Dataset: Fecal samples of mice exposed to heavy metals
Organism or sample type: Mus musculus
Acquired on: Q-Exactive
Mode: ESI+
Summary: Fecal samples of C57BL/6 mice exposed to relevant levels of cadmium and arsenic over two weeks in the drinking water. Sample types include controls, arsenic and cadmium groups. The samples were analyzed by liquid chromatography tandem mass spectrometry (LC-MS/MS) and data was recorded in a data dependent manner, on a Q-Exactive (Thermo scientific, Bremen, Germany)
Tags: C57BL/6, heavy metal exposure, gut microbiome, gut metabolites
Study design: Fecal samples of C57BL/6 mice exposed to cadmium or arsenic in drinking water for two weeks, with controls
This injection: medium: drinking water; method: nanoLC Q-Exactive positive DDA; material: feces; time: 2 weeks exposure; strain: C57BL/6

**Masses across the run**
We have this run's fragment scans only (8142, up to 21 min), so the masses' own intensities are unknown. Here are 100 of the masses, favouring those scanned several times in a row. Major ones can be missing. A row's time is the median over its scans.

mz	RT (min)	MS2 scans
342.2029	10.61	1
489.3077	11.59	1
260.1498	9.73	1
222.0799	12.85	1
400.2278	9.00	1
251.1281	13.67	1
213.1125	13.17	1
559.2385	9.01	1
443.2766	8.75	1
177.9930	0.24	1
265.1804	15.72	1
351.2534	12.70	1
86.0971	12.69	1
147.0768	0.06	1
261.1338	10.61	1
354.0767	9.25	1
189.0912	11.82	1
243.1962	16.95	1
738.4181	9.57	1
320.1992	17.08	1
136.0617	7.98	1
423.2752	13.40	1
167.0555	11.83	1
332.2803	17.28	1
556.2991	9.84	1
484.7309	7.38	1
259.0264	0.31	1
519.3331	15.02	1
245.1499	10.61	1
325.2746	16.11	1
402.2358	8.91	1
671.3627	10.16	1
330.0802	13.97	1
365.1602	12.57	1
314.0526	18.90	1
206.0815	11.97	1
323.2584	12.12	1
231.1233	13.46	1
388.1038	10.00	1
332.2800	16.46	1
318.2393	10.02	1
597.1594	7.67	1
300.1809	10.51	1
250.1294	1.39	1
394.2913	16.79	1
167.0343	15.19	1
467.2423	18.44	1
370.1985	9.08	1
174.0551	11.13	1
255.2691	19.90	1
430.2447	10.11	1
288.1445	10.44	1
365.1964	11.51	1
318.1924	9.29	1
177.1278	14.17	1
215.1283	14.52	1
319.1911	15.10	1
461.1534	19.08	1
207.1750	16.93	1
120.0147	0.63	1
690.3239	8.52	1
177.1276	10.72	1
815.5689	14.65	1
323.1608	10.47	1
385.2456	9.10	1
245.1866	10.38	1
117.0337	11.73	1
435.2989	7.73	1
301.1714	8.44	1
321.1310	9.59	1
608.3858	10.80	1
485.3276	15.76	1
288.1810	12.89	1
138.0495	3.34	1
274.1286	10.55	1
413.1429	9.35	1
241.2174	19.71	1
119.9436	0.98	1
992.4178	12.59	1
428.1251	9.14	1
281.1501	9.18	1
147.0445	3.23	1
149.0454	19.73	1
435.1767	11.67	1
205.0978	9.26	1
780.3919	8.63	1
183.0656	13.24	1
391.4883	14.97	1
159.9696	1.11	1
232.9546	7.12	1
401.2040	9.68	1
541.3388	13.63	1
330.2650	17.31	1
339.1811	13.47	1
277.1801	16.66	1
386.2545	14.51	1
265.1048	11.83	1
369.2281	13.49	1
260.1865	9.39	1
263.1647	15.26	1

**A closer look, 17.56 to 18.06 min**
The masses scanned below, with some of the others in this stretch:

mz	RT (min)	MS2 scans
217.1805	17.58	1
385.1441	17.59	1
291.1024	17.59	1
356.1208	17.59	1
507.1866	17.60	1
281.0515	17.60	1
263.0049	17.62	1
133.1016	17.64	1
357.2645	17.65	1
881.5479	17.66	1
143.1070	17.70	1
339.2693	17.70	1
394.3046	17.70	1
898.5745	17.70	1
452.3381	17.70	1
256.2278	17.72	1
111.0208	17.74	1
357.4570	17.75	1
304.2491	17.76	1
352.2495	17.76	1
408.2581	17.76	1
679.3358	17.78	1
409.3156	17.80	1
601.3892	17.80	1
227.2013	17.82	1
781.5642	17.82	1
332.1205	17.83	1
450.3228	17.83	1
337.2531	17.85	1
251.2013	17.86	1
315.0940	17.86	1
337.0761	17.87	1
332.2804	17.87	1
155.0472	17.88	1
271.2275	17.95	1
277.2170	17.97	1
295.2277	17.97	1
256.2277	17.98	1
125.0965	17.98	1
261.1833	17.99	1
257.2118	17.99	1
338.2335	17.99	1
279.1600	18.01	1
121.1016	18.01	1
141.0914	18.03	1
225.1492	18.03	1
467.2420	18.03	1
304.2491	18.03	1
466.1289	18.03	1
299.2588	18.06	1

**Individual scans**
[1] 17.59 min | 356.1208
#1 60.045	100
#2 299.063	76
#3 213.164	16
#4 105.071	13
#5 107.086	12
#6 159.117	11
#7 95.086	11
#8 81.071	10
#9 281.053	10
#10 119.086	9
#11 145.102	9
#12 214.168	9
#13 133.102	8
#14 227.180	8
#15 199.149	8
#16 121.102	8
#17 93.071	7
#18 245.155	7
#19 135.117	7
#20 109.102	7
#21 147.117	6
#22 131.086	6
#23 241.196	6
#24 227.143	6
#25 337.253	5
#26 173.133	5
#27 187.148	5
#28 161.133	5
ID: By mass alone: 147.117 C11H15+, 145.102 C11H13+, 135.117 C10H15+, 133.102 C10H13+, 131.086 C10H11+, 121.102 C9H13+, 119.086 C9H11+, 109.102 C8H13+, 107.086 C8H11+, 105.071 C8H9+, 95.086 C7H11+, 93.071 C7H9+, 81.071 C6H9+, 60.045 C2H6NO+. No formula scored well. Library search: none.

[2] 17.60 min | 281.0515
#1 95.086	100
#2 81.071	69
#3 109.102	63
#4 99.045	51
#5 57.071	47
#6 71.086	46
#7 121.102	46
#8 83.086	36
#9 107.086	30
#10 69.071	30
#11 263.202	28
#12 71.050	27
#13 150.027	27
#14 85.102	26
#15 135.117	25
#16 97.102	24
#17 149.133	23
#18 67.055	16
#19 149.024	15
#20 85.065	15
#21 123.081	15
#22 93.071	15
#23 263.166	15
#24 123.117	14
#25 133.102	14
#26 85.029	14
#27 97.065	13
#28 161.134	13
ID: By mass alone: 85.029 C4H5O2+, 71.086 C5H11+, 71.050 C4H7O+, 69.071 C5H9+, 67.055 C5H7+, 57.071 C4H9+. No formula scored well. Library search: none.

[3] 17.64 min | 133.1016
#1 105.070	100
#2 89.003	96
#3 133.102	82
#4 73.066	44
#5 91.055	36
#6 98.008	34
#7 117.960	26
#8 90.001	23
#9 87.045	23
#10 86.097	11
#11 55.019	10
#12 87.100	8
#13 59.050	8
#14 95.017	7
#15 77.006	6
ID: Mass differences fit C2H4 to 105.070, C3H6 to 91.055. By mass alone: 105.070 C8H9+, 91.055 C7H7+. Possible markers: 91.055 (benzyl or tropylium). No formula scored well. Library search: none.

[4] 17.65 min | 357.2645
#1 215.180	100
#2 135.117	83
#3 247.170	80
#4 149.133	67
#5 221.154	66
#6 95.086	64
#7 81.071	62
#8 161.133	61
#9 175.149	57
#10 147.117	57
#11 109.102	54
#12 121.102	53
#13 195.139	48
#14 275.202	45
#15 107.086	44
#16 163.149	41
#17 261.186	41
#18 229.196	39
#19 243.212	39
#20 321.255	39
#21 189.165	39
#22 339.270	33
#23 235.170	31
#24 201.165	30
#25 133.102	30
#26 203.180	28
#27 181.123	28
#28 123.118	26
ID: Ion C20H37O5+, likely [M+H]+ of C20H36O5; structure open. This scan alone may not settle the call.
Peak formulas, by exact mass: 275.202: C18H27O2+ | 261.186: C17H25O2+ | 243.212: C18H27+ | 229.196: C17H25+ | 195.139: C12H19O2+ | 189.165: C14H21+ | 181.123: C11H17O2+ | 175.149: C13H19+ | 163.149: C12H19+ | 161.133: C12H17+ | 149.133: C11H17+ | 147.117: C11H15+ | 135.117: C10H15+ | 133.102: C10H13+ | 123.118: C9H15+ | 121.102: C9H13+ | 109.102: C8H13+ | 107.086: C8H11+ | 95.086: C7H11+ | 81.071: C6H9+

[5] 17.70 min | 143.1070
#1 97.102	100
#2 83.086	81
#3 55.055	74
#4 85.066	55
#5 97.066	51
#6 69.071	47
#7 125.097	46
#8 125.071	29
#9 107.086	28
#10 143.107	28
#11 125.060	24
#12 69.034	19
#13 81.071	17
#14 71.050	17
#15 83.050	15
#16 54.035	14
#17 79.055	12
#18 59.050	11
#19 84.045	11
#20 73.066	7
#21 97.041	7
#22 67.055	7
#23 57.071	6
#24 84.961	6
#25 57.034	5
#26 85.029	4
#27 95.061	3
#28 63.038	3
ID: Ion C8H15O2+, likely [M+H]+ of C8H14O2; structure open.
Peak formulas, by exact mass: 143.107: C8H15O2+ (precursor) | 125.097: C8H13O+ | 107.086: C8H11+ | 97.102: C7H13+ | 97.066: C6H9O+ | 85.066: C5H9O+ | 83.086: C6H11+ | 83.050: C5H7O+ | 81.071: C6H9+ | 79.055: C6H7+ | 73.066: C4H9O+ | 71.050: C4H7O+ | 69.071: C5H9+ | 69.034: C4H5O+ | 67.055: C5H7+ | 59.050: C3H7O+ | 57.071: C4H9+ | 57.034: C3H5O+ | 55.055: C4H7+

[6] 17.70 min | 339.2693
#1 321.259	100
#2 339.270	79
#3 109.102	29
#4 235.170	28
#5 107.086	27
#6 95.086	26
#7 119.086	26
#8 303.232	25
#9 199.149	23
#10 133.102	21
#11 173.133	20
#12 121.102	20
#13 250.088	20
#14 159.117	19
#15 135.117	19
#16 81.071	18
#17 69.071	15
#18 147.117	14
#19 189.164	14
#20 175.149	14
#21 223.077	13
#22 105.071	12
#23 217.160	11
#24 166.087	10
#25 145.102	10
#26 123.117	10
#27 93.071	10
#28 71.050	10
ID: Ion formula probably C24H35O+.
Peak formulas, by exact mass: 339.270: C24H35O+ (precursor) | 321.259: C24H33+ | 217.160: C15H21O+ | 199.149: C15H19+ | 189.164: C14H21+ | 175.149: C13H19+ | 173.133: C13H17+ | 159.117: C12H15+ | 147.117: C11H15+ | 145.102: C11H13+ | 135.117: C10H15+ | 133.102: C10H13+ | 123.117: C9H15+ | 121.102: C9H13+ | 119.086: C9H11+ | 109.102: C8H13+ | 107.086: C8H11+ | 105.071: C8H9+ | 95.086: C7H11+ | 93.071: C7H9+ | 81.071: C6H9+ | 71.050: C4H7O+ | 69.071: C5H9+

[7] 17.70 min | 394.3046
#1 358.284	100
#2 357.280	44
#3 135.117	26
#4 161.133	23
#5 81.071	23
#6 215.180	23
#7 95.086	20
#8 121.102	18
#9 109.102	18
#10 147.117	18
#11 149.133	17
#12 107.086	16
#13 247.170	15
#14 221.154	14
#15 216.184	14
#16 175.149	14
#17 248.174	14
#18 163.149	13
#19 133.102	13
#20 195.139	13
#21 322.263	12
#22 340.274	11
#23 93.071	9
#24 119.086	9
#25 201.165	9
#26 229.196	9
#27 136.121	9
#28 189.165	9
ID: Mass differences fit 2 H2O to 358.284, 3 H2O to 340.274. By mass alone: 163.149 C12H19+, 161.133 C12H17+, 149.133 C11H17+, 147.117 C11H15+, 135.117 C10H15+, 133.102 C10H13+, 121.102 C9H13+, 119.086 C9H11+, 109.102 C8H13+, 107.086 C8H11+, 95.086 C7H11+, 93.071 C7H9+, 81.071 C6H9+. No formula scored well. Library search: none.

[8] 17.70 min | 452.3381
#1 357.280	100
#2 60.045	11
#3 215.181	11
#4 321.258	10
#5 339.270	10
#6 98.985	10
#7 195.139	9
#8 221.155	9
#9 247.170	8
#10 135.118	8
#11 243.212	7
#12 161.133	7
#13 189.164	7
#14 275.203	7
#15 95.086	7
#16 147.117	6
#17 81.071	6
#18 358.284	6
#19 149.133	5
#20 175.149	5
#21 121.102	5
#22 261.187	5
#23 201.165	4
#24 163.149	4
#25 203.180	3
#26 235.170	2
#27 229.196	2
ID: The ion is C26H46NO5+. Likely class: Steroids and steroid derivatives.
Peak formulas, by exact mass: 357.280: C24H37O2+ | 339.270: C24H35O+ | 321.258: C24H33+ | 275.203: C18H27O2+ | 261.187: C17H25O2+ | 247.170: C16H23O2+ | 243.212: C18H27+ | 221.155: C14H21O2+ | 215.181: C16H23+ | 201.165: C15H21+ | 195.139: C12H19O2+ | 189.164: C14H21+ | 175.149: C13H19+ | 163.149: C12H19+ | 161.133: C12H17+ | 149.133: C11H17+ | 147.117: C11H15+ | 135.118: C10H15+ | 121.102: C9H13+ | 95.086: C7H11+ | 81.071: C6H9+

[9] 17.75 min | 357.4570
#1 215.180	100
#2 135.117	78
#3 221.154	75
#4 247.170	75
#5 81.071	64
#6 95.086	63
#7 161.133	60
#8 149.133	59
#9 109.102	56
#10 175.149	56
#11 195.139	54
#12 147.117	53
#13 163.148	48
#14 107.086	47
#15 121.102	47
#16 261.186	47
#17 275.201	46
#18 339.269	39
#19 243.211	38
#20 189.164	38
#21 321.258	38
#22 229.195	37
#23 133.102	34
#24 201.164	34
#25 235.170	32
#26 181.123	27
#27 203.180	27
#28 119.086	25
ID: By mass alone: 149.133 C11H17+, 147.117 C11H15+, 135.117 C10H15+, 133.102 C10H13+, 121.102 C9H13+, 119.086 C9H11+, 109.102 C8H13+, 107.086 C8H11+, 95.086 C7H11+, 81.071 C6H9+. No formula scored well. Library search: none.

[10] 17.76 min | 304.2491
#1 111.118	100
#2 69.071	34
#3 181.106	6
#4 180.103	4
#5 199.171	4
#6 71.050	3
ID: The ion is C16H34NO4+. Likely class: Carboxylic acids and derivatives.
Peak formulas, by exact mass: 111.118: C8H15+ | 69.071: C5H9+

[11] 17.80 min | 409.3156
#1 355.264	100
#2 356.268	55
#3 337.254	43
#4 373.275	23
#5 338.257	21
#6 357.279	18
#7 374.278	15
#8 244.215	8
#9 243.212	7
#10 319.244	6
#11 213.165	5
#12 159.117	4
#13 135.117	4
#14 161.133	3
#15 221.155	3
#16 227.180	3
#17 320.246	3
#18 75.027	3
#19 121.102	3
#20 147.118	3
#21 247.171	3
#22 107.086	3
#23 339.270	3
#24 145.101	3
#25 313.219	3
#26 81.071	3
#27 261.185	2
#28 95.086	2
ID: [M+NH4]+ of C24H38O4; a weak lead is 7alpha-hydroxy-3-oxo-5beta-cholan-24-oate, CC(CCC(=O)O)C1CCC2C3C(O)CC4CC(=O)CCC4(C)C3CCC12C or something close to it. Likely class: Steroids and steroid derivatives. The selected precursor is its M+1 isotope peak.

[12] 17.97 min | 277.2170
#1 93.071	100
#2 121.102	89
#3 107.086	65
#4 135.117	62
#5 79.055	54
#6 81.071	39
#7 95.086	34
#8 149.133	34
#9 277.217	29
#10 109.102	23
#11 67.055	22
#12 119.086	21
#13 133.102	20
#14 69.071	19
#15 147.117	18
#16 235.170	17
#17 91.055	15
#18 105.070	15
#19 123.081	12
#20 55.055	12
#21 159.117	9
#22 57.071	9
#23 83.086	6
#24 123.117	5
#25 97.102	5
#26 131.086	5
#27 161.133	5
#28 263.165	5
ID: The ion is C18H29O2+.
Peak formulas, by exact mass: 277.217: C18H29O2+ (precursor) | 235.170: C15H23O2+ | 161.133: C12H17+ | 159.117: C12H15+ | 149.133: C11H17+ | 147.117: C11H15+ | 135.117: C10H15+ | 133.102: C10H13+ | 131.086: C10H11+ | 123.117: C9H15+ | 123.081: C8H11O+ | 121.102: C9H13+ | 119.086: C9H11+ | 109.102: C8H13+ | 107.086: C8H11+ | 105.070: C8H9+ | 97.102: C7H13+ | 95.086: C7H11+ | 93.071: C7H9+ | 91.055: C7H7+ | 83.086: C6H11+ | 81.071: C6H9+ | 79.055: C6H7+ | 69.071: C5H9+ | 67.055: C5H7+ | 57.071: C4H9+ | 55.055: C4H7+

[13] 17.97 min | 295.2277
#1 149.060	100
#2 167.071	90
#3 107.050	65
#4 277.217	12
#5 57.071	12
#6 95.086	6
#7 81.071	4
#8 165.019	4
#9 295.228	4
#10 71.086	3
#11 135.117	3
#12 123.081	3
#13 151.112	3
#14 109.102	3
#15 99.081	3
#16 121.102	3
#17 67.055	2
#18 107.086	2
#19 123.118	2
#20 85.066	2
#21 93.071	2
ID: The ion is C18H31O3+.
Peak formulas, by exact mass: 295.228: C18H31O3+ (precursor) | 277.217: C18H29O2+ | 167.071: C9H11O3+ | 149.060: C9H9O2+ | 107.050: C7H7O+ | 95.086: C7H11+ | 81.071: C6H9+ | 57.071: C4H9+

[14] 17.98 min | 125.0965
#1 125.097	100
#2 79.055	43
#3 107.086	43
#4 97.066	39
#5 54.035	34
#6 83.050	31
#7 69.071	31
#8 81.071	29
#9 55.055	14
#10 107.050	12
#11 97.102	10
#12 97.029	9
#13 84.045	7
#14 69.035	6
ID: The ion is C8H13O+.
Peak formulas, by exact mass: 125.097: C8H13O+ (precursor) | 107.086: C8H11+ | 97.102: C7H13+ | 97.066: C6H9O+ | 83.050: C5H7O+ | 81.071: C6H9+ | 79.055: C6H7+ | 69.071: C5H9+ | 69.035: C4H5O+ | 55.055: C4H7+

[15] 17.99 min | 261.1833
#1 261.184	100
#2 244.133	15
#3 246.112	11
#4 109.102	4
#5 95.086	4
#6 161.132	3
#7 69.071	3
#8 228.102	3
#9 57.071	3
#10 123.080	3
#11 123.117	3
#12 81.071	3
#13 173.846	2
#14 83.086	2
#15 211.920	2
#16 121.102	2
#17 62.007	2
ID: The ion is C15H26NaO2+. Another ion of the same compound would help confirm this.

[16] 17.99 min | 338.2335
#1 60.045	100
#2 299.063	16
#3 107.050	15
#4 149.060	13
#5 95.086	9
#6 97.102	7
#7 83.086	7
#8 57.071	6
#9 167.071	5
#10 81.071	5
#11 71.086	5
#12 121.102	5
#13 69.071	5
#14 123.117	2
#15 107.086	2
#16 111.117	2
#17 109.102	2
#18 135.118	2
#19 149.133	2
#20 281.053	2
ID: The ion is C19H32NO4+.
Peak formulas, by exact mass: 167.071: C9H11O3+ | 149.060: C9H9O2+ | 121.102: C9H13+ | 107.050: C7H7O+ | 97.102: C7H13+ | 95.086: C7H11+ | 83.086: C6H11+ | 81.071: C6H9+ | 71.086: C5H11+ | 69.071: C5H9+ | 60.045: C2H6NO+ | 57.071: C4H9+

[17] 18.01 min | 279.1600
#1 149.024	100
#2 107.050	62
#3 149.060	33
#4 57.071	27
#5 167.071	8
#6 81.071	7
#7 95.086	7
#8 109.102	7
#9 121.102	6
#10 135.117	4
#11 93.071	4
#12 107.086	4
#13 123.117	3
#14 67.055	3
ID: Ion C16H23O4+, likely [M+H]+ of C16H22O4; structure open.
Peak formulas, by exact mass: 167.071: C9H11O3+ | 149.060: C9H9O2+ | 149.024: C8H5O3+ | 135.117: C10H15+ | 121.102: C9H13+ | 109.102: C8H13+ | 107.050: C7H7O+ | 95.086: C7H11+ | 93.071: C7H9+ | 81.071: C6H9+ | 57.071: C4H9+

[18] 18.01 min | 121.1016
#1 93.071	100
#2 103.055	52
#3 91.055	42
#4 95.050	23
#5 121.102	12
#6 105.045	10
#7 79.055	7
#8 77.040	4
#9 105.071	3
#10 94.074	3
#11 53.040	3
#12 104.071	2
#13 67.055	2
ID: The ion is C9H13+.
Structure candidates for C9H14O [M+H-H2O]+, most likely first: 2-methylocta-3,5,7-trien-2-ol, C=CC=CC=CC(C)(C)O (6%) | nona-3,5,7-trien-2-ol, CC=CC=CC=CC(C)O (6%) | 2,6-dimethylhept-5-en-3-yn-2-ol, CC(C)=CC#CC(C)(C)O (4%) | not listed (84%)
Peak formulas, by exact mass: 121.102: C9H13+ (precursor) | 93.071: C7H9+ | 91.055: C7H7+ | 79.055: C6H7+

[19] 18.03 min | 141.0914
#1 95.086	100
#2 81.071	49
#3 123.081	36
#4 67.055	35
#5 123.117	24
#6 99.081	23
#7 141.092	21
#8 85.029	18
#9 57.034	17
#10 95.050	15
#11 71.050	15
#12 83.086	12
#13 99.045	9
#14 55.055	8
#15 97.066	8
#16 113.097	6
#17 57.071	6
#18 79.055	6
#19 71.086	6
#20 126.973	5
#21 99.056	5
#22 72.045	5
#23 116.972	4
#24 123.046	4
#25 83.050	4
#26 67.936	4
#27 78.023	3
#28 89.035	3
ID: Ion C8H13O2+, likely [M+H]+ of C8H12O2; structure open.
Peak formulas, by exact mass: 141.092: C8H13O2+ (precursor) | 123.081: C8H11O+ | 113.097: C7H13O+ | 99.081: C6H11O+ | 99.045: C5H7O2+ | 97.066: C6H9O+ | 95.086: C7H11+ | 95.050: C6H7O+ | 85.029: C4H5O2+ | 83.086: C6H11+ | 81.071: C6H9+ | 79.055: C6H7+ | 71.086: C5H11+ | 71.050: C4H7O+ | 67.055: C5H7+ | 57.071: C4H9+ | 57.034: C3H5O+ | 55.055: C4H7+

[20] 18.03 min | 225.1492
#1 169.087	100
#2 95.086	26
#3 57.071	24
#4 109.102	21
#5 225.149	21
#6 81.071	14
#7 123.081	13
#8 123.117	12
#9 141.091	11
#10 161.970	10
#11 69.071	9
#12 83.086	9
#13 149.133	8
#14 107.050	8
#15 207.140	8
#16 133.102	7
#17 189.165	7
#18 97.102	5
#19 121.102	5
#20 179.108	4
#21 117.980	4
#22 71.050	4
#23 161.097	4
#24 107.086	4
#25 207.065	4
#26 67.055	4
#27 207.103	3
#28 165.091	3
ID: The ion is C13H21O3+.
Peak formulas, by exact mass: 225.149: C13H21O3+ (precursor) | 207.140: C13H19O2+ | 179.108: C11H15O2+ | 169.087: C9H13O3+ | 161.097: C11H13O+ | 149.133: C11H17+ | 141.091: C8H13O2+ | 133.102: C10H13+ | 123.117: C9H15+ | 123.081: C8H11O+ | 121.102: C9H13+ | 109.102: C8H13+ | 107.086: C8H11+ | 107.050: C7H7O+ | 97.102: C7H13+ | 95.086: C7H11+ | 83.086: C6H11+ | 81.071: C6H9+ | 71.050: C4H7O+ | 69.071: C5H9+ | 57.071: C4H9+

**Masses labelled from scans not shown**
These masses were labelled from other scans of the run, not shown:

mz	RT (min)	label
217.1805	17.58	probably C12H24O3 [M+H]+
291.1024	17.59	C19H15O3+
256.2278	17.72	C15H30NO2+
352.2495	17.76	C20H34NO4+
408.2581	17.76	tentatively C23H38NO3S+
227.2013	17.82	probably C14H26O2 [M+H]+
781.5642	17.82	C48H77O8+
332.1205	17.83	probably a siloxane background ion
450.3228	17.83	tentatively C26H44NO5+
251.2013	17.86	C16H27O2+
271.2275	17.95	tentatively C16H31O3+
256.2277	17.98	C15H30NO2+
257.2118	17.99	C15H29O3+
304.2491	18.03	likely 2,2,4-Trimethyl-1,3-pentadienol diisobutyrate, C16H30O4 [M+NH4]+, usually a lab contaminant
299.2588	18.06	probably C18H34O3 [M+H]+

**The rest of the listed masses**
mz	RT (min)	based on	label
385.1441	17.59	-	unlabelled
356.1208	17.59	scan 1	unlabelled
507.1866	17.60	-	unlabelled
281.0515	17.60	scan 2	unlabelled
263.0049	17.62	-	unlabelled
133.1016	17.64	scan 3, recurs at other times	unlabelled (perhaps background, or a peak's tail)
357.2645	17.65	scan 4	probably C20H36O5 [M+H]+
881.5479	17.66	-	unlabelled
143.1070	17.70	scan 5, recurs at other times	probably C8H14O2 [M+H]+ (perhaps background, or a peak's tail)
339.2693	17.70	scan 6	tentatively C24H35O+
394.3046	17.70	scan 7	unlabelled
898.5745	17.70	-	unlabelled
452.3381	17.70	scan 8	C26H46NO5+
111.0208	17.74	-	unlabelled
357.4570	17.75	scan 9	unlabelled
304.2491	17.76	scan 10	C16H34NO4+
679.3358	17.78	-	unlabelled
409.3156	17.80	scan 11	perhaps an isotope peak of C24H42NO4+
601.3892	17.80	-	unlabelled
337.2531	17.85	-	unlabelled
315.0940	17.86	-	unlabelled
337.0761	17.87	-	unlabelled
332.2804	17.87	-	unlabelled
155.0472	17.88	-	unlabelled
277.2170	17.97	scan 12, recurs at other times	C18H29O2+ (perhaps background, or a peak's tail)
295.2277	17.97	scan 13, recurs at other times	C18H31O3+ (perhaps background, or a peak's tail)
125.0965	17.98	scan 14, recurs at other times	C8H13O+ (perhaps background, or a peak's tail)
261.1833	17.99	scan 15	probably C15H26NaO2+
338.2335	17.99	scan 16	C19H32NO4+
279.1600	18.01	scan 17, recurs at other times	probably C16H22O4 [M+H]+ (perhaps background, or a peak's tail)
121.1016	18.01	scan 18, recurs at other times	C9H13+ (perhaps background, or a peak's tail)
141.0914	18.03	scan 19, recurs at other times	probably C8H12O2 [M+H]+ (perhaps background, or a peak's tail)
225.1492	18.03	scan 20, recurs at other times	C13H21O3+ (perhaps background, or a peak's tail)
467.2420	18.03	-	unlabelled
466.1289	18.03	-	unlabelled